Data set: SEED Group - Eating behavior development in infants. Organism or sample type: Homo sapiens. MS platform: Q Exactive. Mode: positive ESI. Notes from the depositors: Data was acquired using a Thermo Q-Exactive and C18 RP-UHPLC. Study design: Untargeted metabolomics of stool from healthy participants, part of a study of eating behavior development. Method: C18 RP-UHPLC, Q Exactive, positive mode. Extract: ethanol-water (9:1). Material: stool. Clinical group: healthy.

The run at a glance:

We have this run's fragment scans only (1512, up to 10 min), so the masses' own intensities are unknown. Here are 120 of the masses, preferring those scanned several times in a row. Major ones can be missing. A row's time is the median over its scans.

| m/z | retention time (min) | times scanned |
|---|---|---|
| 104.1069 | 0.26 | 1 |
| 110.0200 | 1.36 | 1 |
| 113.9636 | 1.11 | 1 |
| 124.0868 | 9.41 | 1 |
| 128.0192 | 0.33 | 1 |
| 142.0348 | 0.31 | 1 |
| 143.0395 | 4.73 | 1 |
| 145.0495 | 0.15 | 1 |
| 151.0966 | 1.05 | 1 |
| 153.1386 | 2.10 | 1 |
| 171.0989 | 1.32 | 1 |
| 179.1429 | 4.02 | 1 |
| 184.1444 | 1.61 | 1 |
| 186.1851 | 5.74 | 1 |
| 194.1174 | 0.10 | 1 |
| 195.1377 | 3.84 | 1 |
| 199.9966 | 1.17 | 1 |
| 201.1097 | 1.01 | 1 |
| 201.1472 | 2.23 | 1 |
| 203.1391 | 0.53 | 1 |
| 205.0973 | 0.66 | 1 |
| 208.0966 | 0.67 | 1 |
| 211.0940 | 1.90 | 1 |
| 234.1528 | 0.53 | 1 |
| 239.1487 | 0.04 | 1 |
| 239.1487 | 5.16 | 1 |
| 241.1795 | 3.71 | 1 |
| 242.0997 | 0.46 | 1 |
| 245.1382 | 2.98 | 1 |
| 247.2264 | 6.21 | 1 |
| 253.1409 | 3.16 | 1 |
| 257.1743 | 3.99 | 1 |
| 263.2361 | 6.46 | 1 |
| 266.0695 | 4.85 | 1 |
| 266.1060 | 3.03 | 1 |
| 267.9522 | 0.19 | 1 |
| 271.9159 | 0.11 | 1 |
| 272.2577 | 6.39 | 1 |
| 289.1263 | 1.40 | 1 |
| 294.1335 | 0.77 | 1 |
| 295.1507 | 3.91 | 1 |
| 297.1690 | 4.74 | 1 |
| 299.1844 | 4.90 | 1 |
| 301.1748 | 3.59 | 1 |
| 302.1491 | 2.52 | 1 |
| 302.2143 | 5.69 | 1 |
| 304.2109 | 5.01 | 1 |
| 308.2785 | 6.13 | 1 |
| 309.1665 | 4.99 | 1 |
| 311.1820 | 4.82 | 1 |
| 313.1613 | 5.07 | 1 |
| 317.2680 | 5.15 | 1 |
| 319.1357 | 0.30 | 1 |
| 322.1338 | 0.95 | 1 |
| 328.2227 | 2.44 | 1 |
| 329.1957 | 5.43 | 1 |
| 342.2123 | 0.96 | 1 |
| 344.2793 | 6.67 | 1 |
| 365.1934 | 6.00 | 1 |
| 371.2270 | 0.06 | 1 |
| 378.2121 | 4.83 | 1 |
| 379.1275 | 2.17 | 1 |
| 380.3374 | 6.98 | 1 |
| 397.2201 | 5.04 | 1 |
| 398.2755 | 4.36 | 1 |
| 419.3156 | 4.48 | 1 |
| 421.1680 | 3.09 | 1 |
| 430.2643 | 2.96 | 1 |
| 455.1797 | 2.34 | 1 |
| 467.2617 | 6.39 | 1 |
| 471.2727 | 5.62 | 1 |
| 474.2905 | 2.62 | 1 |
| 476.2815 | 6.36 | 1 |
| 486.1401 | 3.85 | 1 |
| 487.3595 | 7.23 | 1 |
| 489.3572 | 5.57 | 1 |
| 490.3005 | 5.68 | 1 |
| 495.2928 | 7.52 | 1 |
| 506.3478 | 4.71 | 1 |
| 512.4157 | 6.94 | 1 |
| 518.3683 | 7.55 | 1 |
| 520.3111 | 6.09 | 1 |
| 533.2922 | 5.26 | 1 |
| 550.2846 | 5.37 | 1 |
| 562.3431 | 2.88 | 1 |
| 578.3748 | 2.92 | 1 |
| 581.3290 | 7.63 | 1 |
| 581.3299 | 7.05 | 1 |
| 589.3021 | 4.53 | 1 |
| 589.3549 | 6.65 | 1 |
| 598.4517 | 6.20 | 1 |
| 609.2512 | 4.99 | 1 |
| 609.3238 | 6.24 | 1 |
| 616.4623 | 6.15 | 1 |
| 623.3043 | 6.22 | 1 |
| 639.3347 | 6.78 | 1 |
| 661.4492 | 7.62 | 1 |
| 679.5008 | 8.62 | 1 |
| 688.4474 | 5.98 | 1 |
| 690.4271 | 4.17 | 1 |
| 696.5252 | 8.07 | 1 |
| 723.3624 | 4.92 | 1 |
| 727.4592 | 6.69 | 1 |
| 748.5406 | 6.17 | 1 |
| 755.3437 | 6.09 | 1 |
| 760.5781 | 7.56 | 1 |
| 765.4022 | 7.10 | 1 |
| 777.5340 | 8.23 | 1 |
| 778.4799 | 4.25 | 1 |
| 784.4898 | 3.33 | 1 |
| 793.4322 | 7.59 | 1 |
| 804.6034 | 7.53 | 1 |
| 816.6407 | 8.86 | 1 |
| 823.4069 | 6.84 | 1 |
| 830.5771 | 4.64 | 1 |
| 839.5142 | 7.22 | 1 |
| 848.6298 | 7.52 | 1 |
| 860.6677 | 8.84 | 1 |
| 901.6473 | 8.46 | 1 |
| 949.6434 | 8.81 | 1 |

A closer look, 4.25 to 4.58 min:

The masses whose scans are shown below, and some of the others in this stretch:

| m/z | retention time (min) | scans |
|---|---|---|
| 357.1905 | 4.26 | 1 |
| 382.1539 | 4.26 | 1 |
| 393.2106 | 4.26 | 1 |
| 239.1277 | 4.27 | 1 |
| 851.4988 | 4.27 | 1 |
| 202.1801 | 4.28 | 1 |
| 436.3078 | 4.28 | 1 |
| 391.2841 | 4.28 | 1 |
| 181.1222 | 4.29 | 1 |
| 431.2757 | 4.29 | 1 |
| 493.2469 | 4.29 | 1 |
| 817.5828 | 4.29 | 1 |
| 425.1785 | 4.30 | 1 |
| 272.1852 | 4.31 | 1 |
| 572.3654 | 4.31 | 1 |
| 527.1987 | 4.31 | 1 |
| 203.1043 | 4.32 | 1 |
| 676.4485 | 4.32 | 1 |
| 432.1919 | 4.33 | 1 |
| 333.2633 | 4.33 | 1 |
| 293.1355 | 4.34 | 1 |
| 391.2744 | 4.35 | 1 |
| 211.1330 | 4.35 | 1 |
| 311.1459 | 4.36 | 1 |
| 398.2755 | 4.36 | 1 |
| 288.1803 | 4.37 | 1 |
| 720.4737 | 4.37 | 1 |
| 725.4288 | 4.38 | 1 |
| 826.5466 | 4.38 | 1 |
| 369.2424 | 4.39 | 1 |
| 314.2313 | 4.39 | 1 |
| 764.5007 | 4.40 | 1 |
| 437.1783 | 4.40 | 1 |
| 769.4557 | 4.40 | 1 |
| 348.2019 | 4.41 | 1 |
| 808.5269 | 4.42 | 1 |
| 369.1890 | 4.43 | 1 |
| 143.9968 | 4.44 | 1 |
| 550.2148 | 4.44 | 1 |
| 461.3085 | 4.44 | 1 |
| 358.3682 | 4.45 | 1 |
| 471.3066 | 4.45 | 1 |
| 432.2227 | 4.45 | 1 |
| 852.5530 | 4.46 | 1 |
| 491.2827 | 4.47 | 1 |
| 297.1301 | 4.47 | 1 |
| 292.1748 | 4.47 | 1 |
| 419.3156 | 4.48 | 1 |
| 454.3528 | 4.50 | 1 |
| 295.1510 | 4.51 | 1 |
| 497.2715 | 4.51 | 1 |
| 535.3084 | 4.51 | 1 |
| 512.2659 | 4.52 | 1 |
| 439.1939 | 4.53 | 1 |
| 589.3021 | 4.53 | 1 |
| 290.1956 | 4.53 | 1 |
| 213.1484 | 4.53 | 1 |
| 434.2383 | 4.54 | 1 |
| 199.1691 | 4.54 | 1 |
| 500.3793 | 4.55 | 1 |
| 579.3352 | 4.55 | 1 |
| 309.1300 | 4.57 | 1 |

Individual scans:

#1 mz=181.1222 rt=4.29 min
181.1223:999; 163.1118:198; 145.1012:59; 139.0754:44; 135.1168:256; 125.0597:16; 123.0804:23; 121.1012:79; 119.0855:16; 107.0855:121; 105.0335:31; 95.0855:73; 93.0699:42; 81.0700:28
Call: Losses: H2O (water) to 163.1118, CH2O2 (formic acid (or H2O + CO)) to 135.1168, C3H6O2 (methyl acetate or propionic acid) to 107.0855. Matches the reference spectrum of Dihydroactinidiolide. Formula C11H16O2, ion [M+H]+, structure C1CCC2(C)OC(=O)C=C2C1(C)C.

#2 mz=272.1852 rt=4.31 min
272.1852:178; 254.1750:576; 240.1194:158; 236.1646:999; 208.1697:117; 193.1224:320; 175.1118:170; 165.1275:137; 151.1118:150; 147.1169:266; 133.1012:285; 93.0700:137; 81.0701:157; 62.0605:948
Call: Neutral losses: H2O to 254.1750, 2 H2O to 236.1646, CH2O2 + H2O to 208.1697. Fragment formulas: 254.1750 C14H24NO3+, 236.1646 C14H22NO2+, 62.0605 C2H8NO+. A weak lead: NAE 12:2;O2, C14H25NO4, [M+H]+. (p = 0.51)

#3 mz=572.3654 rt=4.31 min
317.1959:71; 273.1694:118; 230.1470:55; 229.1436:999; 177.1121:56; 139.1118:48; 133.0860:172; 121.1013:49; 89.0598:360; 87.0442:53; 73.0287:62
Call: Fragments: 273.1694 C14H25O5+, 229.1436 C12H21O4+, 177.1121 C8H17O4+, 89.0598 C4H9O2+, 87.0442 C4H7O2+, 73.0287 C3H5O2+. [M+NH4]+ of C26H50O12; best candidate, uncertain: O=C(CCCCCCCCC(=O)OCCOCCOCCOCCO)OCCOCCOCCOCCO. (p = 0.65).
Structure candidates for C26H50O12 [M+NH4]+, most likely first: O=C(CCCCCCCCC(=O)OCCOCCOCCOCCO)OCCOCCOCCOCCO 65%; not listed 35%

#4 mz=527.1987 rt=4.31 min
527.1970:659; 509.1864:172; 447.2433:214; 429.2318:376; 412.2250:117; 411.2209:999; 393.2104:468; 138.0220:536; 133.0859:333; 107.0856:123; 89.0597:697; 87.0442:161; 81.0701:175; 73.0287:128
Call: Neutral losses: SO3 to 447.2433. Low-mass fragments fit 107.0856 C8H11+, 89.0597 C4H9O2+, 87.0442 C4H7O2+, 81.0701 C6H9+, 73.0287 C3H5O2+. Possible markers: 89.0597 (polyethylene glycol unit). Ranked ion formulas (unconfirmed): C23H35N4O6S2+, score 0.15.

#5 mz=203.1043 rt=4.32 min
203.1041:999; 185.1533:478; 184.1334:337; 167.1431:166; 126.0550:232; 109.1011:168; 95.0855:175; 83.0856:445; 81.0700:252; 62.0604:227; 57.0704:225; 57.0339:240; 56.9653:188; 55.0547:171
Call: Elutes with scan 1, and together they fit one molecule, C11H16O2, as [M+H]+ there and [M+Na]+ here. Going by this scan only: Low-mass fragments fit 126.0550 C6H8NO2+, 83.0856 C6H11+, 81.0700 C6H9+, 62.0604 C2H8NO+, 57.0339 C3H5O+.

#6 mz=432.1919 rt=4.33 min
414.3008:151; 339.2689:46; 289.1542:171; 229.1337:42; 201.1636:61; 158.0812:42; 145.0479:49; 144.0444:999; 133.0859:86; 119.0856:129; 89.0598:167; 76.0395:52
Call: Ranked ion formulas (unconfirmed): C25H26N3O4+, score 0.64. The first would be C25H25N3O4 as [M+H]+. If C25H26N3O4+: assigned product ions: 289.1542 C16H21N2O3+, 144.0444 C9H6NO+.

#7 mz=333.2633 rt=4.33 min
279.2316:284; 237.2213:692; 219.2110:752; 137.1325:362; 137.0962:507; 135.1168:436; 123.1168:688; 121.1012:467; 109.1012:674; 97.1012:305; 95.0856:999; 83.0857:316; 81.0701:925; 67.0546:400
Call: Ion C18H37O5+, likely [M+H]+ of C18H36O5; structure open. (p = 0.95)

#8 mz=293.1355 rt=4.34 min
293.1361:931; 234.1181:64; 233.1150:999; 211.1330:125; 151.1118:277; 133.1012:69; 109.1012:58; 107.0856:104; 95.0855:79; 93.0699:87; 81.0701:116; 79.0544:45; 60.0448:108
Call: Neutral losses: C2H4O2 to 233.1150. Assigned product ions: 233.1150 C12H18NaO3+, 211.1330 C12H19O3+, 151.1118 C10H15O+. Tentative composition C14H22NaO5+. (p = 0.69)

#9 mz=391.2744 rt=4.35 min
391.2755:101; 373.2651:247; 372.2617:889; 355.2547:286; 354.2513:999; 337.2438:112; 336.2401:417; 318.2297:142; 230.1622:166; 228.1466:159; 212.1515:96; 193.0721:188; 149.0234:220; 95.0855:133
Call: Low-mass fragments fit 95.0855 C7H11+.

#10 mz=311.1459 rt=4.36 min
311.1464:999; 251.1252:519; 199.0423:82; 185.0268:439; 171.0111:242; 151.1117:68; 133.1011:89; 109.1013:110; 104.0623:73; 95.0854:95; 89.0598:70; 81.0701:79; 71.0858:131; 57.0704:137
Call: Neutral losses: C2H4O2 to 251.1252. Fragment formulas: 251.1252 C12H20NaO4+, 109.1013 C8H13+, 71.0858 C5H11+, 57.0704 C4H9+. Tentative composition C14H24NaO6+. (p = 0.57)

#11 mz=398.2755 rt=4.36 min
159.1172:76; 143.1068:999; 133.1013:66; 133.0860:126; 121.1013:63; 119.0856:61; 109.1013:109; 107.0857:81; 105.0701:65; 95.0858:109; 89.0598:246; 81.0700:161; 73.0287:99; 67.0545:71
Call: Tentative composition C18H40NO8+. This scan alone may not settle the call. (p = 0.79)

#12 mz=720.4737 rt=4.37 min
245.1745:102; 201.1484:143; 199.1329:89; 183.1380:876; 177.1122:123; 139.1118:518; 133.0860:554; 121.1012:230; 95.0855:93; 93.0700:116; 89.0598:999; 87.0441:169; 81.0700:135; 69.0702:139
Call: Fragment formulas: 183.1380 C11H19O2+, 89.0598 C4H9O2+. Ion C33H70NO15+, likely [M+NH4]+ of C33H66O15; structure open. (p = 0.93)

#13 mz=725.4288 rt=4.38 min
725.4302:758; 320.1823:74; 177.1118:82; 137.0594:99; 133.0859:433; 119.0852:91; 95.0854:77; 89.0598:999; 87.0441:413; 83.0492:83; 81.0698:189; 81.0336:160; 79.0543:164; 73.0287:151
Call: Appears at about the same time as scan 12, and the two masses fit one molecule, C33H66O15, as [M+NH4]+ there and [M+Na]+ here. So this ion is probably C33H66NaO15+.

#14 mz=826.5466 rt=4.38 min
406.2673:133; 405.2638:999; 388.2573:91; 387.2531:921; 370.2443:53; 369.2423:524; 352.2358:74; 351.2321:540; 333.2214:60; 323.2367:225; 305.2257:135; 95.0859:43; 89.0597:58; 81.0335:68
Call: Tentatively 3a-7,12-diketo-cholanic-acid, CC(CCC(=O)O)C1CCC2C3C(=O)CC4CC(O)CCC4(C)C3CC(=O)C12C or a related isomer (C24H36O5, [2M+NH4]+). Another ion of the same compound would help confirm this. (p = 0.58)

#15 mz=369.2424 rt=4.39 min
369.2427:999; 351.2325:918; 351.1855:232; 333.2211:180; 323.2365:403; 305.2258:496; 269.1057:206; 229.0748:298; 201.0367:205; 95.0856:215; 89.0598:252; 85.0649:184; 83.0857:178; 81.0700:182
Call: Comes out with scan 14, and together they fit one molecule, C24H36O5, as [2M+NH4]+ there and [M+H-2H2O]+ here. The ion is then C24H33O3+.

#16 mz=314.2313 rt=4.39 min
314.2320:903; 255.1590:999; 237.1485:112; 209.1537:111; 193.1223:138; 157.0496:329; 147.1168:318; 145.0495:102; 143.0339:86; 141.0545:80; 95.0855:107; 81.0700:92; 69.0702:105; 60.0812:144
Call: Neutral losses: C3H9N to 255.1590. Fragments: 255.1590 C14H23O4+, 157.0496 C7H9O4+, 147.1168 C11H15+, 60.0812 C3H10N+. Tentative composition C17H32NO4+. (p = 0.65)

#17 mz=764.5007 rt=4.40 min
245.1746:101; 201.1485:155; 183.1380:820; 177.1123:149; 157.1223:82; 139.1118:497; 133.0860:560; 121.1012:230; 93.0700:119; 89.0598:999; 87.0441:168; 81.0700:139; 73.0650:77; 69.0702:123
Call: Fragments: 183.1380 C11H19O2+, 89.0598 C4H9O2+. Ion C35H74NO16+, likely [M+NH4]+ of C35H70O16; structure open. (p = 0.78)

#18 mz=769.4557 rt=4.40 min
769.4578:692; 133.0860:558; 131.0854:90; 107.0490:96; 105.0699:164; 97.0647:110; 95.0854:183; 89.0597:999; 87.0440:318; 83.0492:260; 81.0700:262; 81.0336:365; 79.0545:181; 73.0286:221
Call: Comes out with scan 17, and the two masses fit one molecule, C35H70O16, as [M+NH4]+ there and [M+Na]+ here. So this ion is probably C35H70NaO16+.

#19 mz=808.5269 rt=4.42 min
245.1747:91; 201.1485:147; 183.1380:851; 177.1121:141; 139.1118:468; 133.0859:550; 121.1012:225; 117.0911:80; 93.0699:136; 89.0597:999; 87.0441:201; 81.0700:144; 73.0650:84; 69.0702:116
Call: Assigned product ions: 183.1380 C11H19O2+, 139.1118 C9H15O+, 89.0597 C4H9O2+. Ion C37H78NO17+, likely [M+NH4]+ of C37H74O17; structure open. (p = 0.78)

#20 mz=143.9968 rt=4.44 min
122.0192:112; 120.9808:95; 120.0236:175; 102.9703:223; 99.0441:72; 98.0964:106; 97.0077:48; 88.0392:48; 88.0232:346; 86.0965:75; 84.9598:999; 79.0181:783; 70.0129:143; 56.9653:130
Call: Reads as inorganic or metal-containing ion. This scan alone may not settle the call. (p = 0.78)

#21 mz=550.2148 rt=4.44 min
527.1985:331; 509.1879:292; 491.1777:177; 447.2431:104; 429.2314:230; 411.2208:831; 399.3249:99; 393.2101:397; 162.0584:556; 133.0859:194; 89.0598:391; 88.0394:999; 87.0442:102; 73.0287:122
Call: Low-mass fragments fit 89.0598 C4H9O2+, 88.0394 C3H6NO2+, 87.0442 C4H7O2+, 73.0287 C3H5O2+. Possible markers: 89.0598 (polyethylene glycol unit).

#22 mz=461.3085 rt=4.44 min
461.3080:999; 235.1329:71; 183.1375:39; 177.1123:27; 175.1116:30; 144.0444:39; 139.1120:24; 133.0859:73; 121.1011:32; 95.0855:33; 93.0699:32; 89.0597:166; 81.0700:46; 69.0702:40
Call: Low-mass fragments fit 121.1011 C9H13+, 95.0855 C7H11+, 89.0597 C4H9O2+, 81.0700 C6H9+, 69.0702 C5H9+. Possible markers: 89.0597 (polyethylene glycol unit).

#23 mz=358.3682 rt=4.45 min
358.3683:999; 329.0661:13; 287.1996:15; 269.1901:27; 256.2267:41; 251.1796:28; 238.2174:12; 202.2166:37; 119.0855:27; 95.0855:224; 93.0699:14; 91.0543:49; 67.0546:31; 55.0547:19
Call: Low-mass fragments fit 119.0855 C9H11+, 95.0855 C7H11+, 91.0543 C7H7+, 67.0546 C5H7+, 55.0547 C4H7+. Possible markers: 91.0543 (benzyl or tropylium). Ranked ion formulas (unconfirmed): C22H48NO2+, score 0.37.

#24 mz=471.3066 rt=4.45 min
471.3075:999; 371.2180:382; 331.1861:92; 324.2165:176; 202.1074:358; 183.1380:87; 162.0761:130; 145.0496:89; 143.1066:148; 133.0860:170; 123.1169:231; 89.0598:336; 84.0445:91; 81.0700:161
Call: Tentative composition C24H43N2O7+. This scan alone may not settle the call. (p = 0.76)

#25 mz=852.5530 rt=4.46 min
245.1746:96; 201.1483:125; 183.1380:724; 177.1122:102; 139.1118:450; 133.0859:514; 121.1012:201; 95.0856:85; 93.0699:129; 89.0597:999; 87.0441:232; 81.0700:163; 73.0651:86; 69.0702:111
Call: Low-mass fragments fit 139.1118 C9H15O+, 121.1012 C9H13+, 89.0597 C4H9O2+, 87.0441 C4H7O2+, 81.0700 C6H9+. Possible markers: 89.0597 (polyethylene glycol unit).

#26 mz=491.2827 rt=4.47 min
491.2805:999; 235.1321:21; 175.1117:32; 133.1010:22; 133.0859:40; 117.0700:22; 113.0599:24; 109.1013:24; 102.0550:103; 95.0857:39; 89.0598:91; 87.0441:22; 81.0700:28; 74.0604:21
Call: Low-mass fragments fit 109.1013 C8H13+, 102.0550 C4H8NO2+, 95.0857 C7H11+, 89.0598 C4H9O2+, 81.0700 C6H9+. Possible markers: 89.0598 (polyethylene glycol unit).

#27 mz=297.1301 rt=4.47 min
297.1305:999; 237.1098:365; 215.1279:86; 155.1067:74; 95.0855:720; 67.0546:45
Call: Neutral losses: C2H4O2 to 237.1098. Assigned ions: 237.1098 C11H18NaO4+, 215.1279 C11H19O4+, 155.1067 C9H15O2+, 95.0855 C7H11+, 67.0546 C5H7+. Ion C13H22NaO6+, likely [M+Na]+ of C13H22O6; structure open. (p = 0.87).
Structure candidates for C13H22O6 [M+Na]+, most likely first: (3,5-diacetyloxy-2,4-dimethylpentyl) acetate, CC(=O)OCC(C)C(OC(C)=O)C(C)COC(C)=O 5%; 2,2-bis(acetyloxymethyl)pentyl acetate, CCCC(COC(C)=O)(COC(C)=O)COC(C)=O 5%; 4,7-diacetyloxyheptyl acetate, CC(=O)OCCCC(CCCOC(C)=O)OC(C)=O 4%; not listed 86%

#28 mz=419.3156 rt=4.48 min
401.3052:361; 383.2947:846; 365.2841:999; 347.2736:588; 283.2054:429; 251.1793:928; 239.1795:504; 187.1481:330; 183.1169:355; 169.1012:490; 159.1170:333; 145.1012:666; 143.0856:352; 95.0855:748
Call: Fragment formulas: 383.2947 C26H39O2+, 365.2841 C26H37O+, 347.2736 C26H35+, 169.1012 C13H13+, 145.1012 C11H13+, 95.0855 C7H11+. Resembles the [M+H-H2O]+ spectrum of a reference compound (CC(CCC(O)CCO)C1CCC2C3C(O)CC4CC(O)CCC4(C)C3CC(O)C12C, m/z 421.3312); the precursor differs by -H2. Ion formula C26H43O4+. The link is tentative.

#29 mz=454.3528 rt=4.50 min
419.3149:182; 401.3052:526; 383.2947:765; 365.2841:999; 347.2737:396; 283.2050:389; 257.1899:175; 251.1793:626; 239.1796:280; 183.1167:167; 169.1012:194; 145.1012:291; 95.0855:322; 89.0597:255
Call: Neutral losses: H2O + NH3 to 419.3149. Assigned product ions: 401.3052 C26H41O3+, 383.2947 C26H39O2+, 365.2841 C26H37O+, 239.1796 C18H23+, 145.1012 C11H13+, 95.0855 C7H11+. Ion C26H48NO5+, likely [M+NH4]+ of C26H44O5; structure open. (p = 0.90) Class: Steroids and steroid derivatives.

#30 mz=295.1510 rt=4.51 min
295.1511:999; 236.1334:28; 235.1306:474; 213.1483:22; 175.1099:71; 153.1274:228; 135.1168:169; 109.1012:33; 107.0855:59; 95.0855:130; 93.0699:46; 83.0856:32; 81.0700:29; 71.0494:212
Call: Neutral losses: C2H4O2 to 235.1306. Ion C14H24NaO5+, likely [M+Na]+ of C14H24O5; structure open. This scan alone may not settle the call. (p = 0.85)

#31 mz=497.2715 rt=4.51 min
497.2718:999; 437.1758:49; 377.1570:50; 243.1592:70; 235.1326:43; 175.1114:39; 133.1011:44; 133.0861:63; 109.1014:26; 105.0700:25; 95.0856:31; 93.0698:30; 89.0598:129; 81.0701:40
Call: Low-mass fragments fit 109.1014 C8H13+, 95.0856 C7H11+, 93.0698 C7H9+, 89.0598 C4H9O2+, 81.0701 C6H9+. Possible markers: 89.0598 (polyethylene glycol unit). Ranked ion formulas (unconfirmed): C24H42NaO9+, score 0.14.

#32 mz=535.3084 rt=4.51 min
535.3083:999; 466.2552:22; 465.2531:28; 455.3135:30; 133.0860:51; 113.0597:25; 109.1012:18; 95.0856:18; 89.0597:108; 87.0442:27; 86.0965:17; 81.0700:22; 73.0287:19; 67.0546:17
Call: Low-mass fragments fit 113.0597 C6H9O2+, 89.0597 C4H9O2+, 87.0442 C4H7O2+, 81.0700 C6H9+, 73.0287 C3H5O2+. Possible markers: 89.0597 (polyethylene glycol unit).

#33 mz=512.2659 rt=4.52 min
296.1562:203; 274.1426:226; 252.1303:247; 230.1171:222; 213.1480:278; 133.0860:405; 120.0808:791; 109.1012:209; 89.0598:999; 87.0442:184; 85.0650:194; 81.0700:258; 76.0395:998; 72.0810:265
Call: Tentative composition C26H42NO7S+. (p = 0.84). Class: Steroids and steroid derivatives. This scan alone may not settle the call.
Structure candidates, most likely first: CC(CCC(=O)NCC(=O)O)C1CCC2C3CC=C4CC(OS(=O)(=O)O)CCC4(C)C3CCC12C as [M+H]+ 9%; CC(CCC(=O)NCC(=O)O)C1CCC2C3C(O)CC4CC(OS(=O)(=O)O)CCC4(C)C3CCC12C as [M+H-H2O]+ 3%; not listed 88%

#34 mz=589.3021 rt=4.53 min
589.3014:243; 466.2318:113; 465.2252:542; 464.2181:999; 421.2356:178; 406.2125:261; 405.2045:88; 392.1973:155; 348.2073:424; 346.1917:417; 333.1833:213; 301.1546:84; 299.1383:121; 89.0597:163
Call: Peaks explained: 464.2181 C26H30N3O5+, 406.2125 C24H28N3O3+, 392.1973 C23H26N3O3+, 348.2073 C22H26N3O+, 346.1917 C22H24N3O+, 299.1383 C17H19N2O3+. Ion C33H41N4O6+, likely [M+H]+ of C33H40N4O6; structure open. (p = 0.75).
Structure candidates for C33H40N4O6 [M+H]+, most likely first: CC=C1C(=CC2=NC(=Cc3[nH]c(CC4NC(=O)C(CC)=C4C)c(C)c3CCC(=O)O)C(CCC(=O)O)=C2C)NC(=O)C1C (in silico) 10%; not listed 90%

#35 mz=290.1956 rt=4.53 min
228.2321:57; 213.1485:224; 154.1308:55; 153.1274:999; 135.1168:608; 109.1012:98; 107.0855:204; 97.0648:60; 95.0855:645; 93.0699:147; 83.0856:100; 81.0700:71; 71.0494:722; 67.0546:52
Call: Appears at about the same time as scan 30, and the two masses fit one molecule, C14H24O5, as [M+Na]+ there and [M+NH4]+ here. So this ion is probably C14H28NO5+.

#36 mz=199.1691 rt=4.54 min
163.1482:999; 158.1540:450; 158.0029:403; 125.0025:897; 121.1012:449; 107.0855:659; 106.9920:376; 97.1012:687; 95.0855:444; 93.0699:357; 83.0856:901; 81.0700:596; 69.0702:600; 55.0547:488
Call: Fragments: 163.1482 C12H19+, 83.0856 C6H11+. Ion formula C12H23O2+; adduct and structure open. (p = 1.00)

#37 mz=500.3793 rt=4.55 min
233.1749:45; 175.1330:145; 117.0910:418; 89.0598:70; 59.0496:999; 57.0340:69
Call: Fragments: 233.1749 C12H25O4+, 175.1330 C9H19O3+, 117.0910 C6H13O2+, 89.0598 C4H9O2+, 59.0496 C3H7O+, 57.0340 C3H5O+. [M+NH4]+ of C24H50O9, probably PPG (8), CC(O)COC(C)COC(C)COC(C)COC(C)COC(C)COC(C)COC(C)CO. (p = 0.72).
Structure candidates for C24H50O9 [M+NH4]+, most likely first: PPG (8), CC(O)COC(C)COC(C)COC(C)COC(C)COC(C)COC(C)COC(C)CO 72%; CC(O)COC(C)COC(C)COC(C)COCC(C)OCC(C)OCC(C)OCC(C)O 6%; not listed 22%

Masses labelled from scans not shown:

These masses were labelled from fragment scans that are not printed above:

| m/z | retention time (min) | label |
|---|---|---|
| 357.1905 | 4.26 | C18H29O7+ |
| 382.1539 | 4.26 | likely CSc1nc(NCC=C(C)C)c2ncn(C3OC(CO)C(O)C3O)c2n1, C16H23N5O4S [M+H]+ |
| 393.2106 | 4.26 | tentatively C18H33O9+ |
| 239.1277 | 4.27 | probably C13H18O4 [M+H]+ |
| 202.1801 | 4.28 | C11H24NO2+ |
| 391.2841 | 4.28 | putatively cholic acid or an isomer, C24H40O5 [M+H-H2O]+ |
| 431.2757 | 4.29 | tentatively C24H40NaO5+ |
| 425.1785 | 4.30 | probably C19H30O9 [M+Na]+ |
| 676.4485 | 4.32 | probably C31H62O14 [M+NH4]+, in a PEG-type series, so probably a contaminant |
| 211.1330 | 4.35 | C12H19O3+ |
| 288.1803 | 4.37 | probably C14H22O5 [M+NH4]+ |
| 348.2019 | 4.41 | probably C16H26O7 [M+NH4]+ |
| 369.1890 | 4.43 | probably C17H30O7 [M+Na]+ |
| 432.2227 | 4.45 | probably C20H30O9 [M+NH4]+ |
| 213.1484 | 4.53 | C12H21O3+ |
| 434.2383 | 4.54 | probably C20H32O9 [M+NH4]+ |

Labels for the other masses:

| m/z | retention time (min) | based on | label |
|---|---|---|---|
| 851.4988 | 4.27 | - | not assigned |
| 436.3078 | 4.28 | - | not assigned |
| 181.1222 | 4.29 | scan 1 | putatively Dihydroactinidiolide, C11H16O2 [M+H]+ |
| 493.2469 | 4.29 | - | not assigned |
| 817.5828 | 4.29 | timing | probably [2M+H]+ of the molecule that gives 391.2841 (putatively cholic acid or an isomer) |
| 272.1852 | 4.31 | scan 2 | tentatively NAE 12:2;O2, C14H25NO4 [M+H]+ |
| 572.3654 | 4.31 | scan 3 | tentatively O=C(CCCCCCCCC(=O)OCCOCCOCCOCCO)OCCOCCOCCOCCO, C26H50O12 [M+NH4]+, usually a lab contaminant |
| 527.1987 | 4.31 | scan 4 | not assigned |
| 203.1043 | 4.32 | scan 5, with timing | probably [M+Na]+ of the molecule that gives 181.1222 (putatively Dihydroactinidiolide) |
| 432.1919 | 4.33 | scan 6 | not assigned |
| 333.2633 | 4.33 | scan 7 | probably C18H36O5 [M+H]+ |
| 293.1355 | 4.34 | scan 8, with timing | probably [M+Na]+ of the molecule that gives 288.1803 (C14H22O5) |
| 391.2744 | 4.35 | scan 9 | not assigned |
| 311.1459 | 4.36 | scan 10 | tentatively C14H24NaO6+ |
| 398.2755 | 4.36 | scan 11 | tentatively C18H40NO8+ |
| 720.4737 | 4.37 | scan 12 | probably C33H66O15 [M+NH4]+, in a PEG-type series, so probably a contaminant |
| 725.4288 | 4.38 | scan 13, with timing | probably [M+Na]+ of the molecule that gives 720.4737 (C33H66O15), in a PEG-type series, so probably a contaminant |
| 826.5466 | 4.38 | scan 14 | tentatively 3a-7,12-diketo-cholanic-acid or an isomer, C24H36O5 [2M+NH4]+ |
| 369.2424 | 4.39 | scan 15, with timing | probably [M+H-2H2O]+ of the molecule that gives 826.5466 (tentatively 3a-7,12-diketo-cholanic-acid or an isomer) |
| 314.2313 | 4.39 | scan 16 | tentatively C17H32NO4+ |
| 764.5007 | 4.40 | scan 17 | probably C35H70O16 [M+NH4]+, in a PEG-type series, so probably a contaminant |
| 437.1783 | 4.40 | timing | probably [M+Na]+ of the molecule that gives 432.2227 (C20H30O9) |
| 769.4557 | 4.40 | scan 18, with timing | probably [M+Na]+ of the molecule that gives 764.5007 (C35H70O16), in a PEG-type series, so probably a contaminant |
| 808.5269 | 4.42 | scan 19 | probably C37H74O17 [M+NH4]+, in a PEG-type series, so probably a contaminant |
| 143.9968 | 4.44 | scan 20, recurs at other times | probably an inorganic or metal-containing ion (perhaps background, or a peak's tail) |
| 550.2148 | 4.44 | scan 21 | not assigned |
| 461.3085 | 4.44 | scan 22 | not assigned |
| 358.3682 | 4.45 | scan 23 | not assigned |
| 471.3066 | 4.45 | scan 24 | tentatively C24H43N2O7+ |
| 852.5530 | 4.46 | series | probably an ethoxylated polymer, one of a series 44.026 Da apart in neutral mass |
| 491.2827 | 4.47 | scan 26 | not assigned |
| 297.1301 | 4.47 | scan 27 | probably C13H22O6 [M+Na]+ |
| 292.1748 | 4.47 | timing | probably [M+NH4]+ of the molecule that gives 297.1301 (C13H22O6) |
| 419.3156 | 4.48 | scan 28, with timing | probably [M+H-H2O]+ of the molecule that gives 454.3528 (C26H44O5) |
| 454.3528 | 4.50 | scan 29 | probably C26H44O5 [M+NH4]+ |
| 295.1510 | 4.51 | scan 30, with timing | probably [M+Na]+ of the molecule that gives 290.1956 (C14H24O5) |
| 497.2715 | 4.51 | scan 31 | not assigned |
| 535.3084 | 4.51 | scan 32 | not assigned |
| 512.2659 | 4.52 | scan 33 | tentatively C26H42NO7S+ |
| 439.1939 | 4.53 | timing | probably [M+Na]+ of the molecule that gives 434.2383 (C20H32O9) |
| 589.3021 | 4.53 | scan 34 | probably C33H40N4O6 [M+H]+ |
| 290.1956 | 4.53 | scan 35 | probably C14H24O5 [M+NH4]+ |
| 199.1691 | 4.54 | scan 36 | C12H23O2+ |
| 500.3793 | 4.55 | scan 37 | likely PPG (8), C24H50O9 [M+NH4]+, usually a lab contaminant |
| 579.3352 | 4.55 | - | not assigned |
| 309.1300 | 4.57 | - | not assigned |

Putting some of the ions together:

- At 4.28 min, 2 masses probably come from one molecule, putatively cholic acid or an isomer (C24H40O5): 391.2841 [M+H-H2O]+ and 817.5828 [2M+H]+.
- At 4.29 min, 2 masses probably come from one molecule, putatively Dihydroactinidiolide (C11H16O2): 181.1222 [M+H]+ and 203.1043 [M+Na]+.
- At 4.37 min, 2 masses probably come from one molecule, C14H22O5: 288.1803 [M+NH4]+ and 293.1355 [M+Na]+.
- At 4.37 min, 2 masses probably come from one molecule, C33H66O15, in a PEG-type series, so probably a contaminant: 720.4737 [M+NH4]+ and 725.4288 [M+Na]+.
- At 4.38 min, 2 masses probably come from one molecule, tentatively 3a-7,12-diketo-cholanic-acid or an isomer (C24H36O5): 826.5466 [2M+NH4]+ and 369.2424 [M+H-2H2O]+.
- At 4.40 min, 2 masses probably come from one molecule, C35H70O16, in a PEG-type series, so probably a contaminant: 764.5007 [M+NH4]+ and 769.4557 [M+Na]+.
- At 4.45 min, 2 masses probably come from one molecule, C20H30O9: 432.2227 [M+NH4]+ and 437.1783 [M+Na]+.
- At 4.47 min, 2 masses probably come from one molecule, C13H22O6: 297.1301 [M+Na]+ and 292.1748 [M+NH4]+.
- At 4.50 min, 2 masses probably come from one molecule, C26H44O5: 454.3528 [M+NH4]+ and 419.3156 [M+H-H2O]+.
- At 4.53 min, 2 masses probably come from one molecule, C14H24O5: 290.1956 [M+NH4]+ and 295.1510 [M+Na]+.
- At 4.54 min, 2 masses probably come from one molecule, C20H32O9: 434.2383 [M+NH4]+ and 439.1939 [M+Na]+.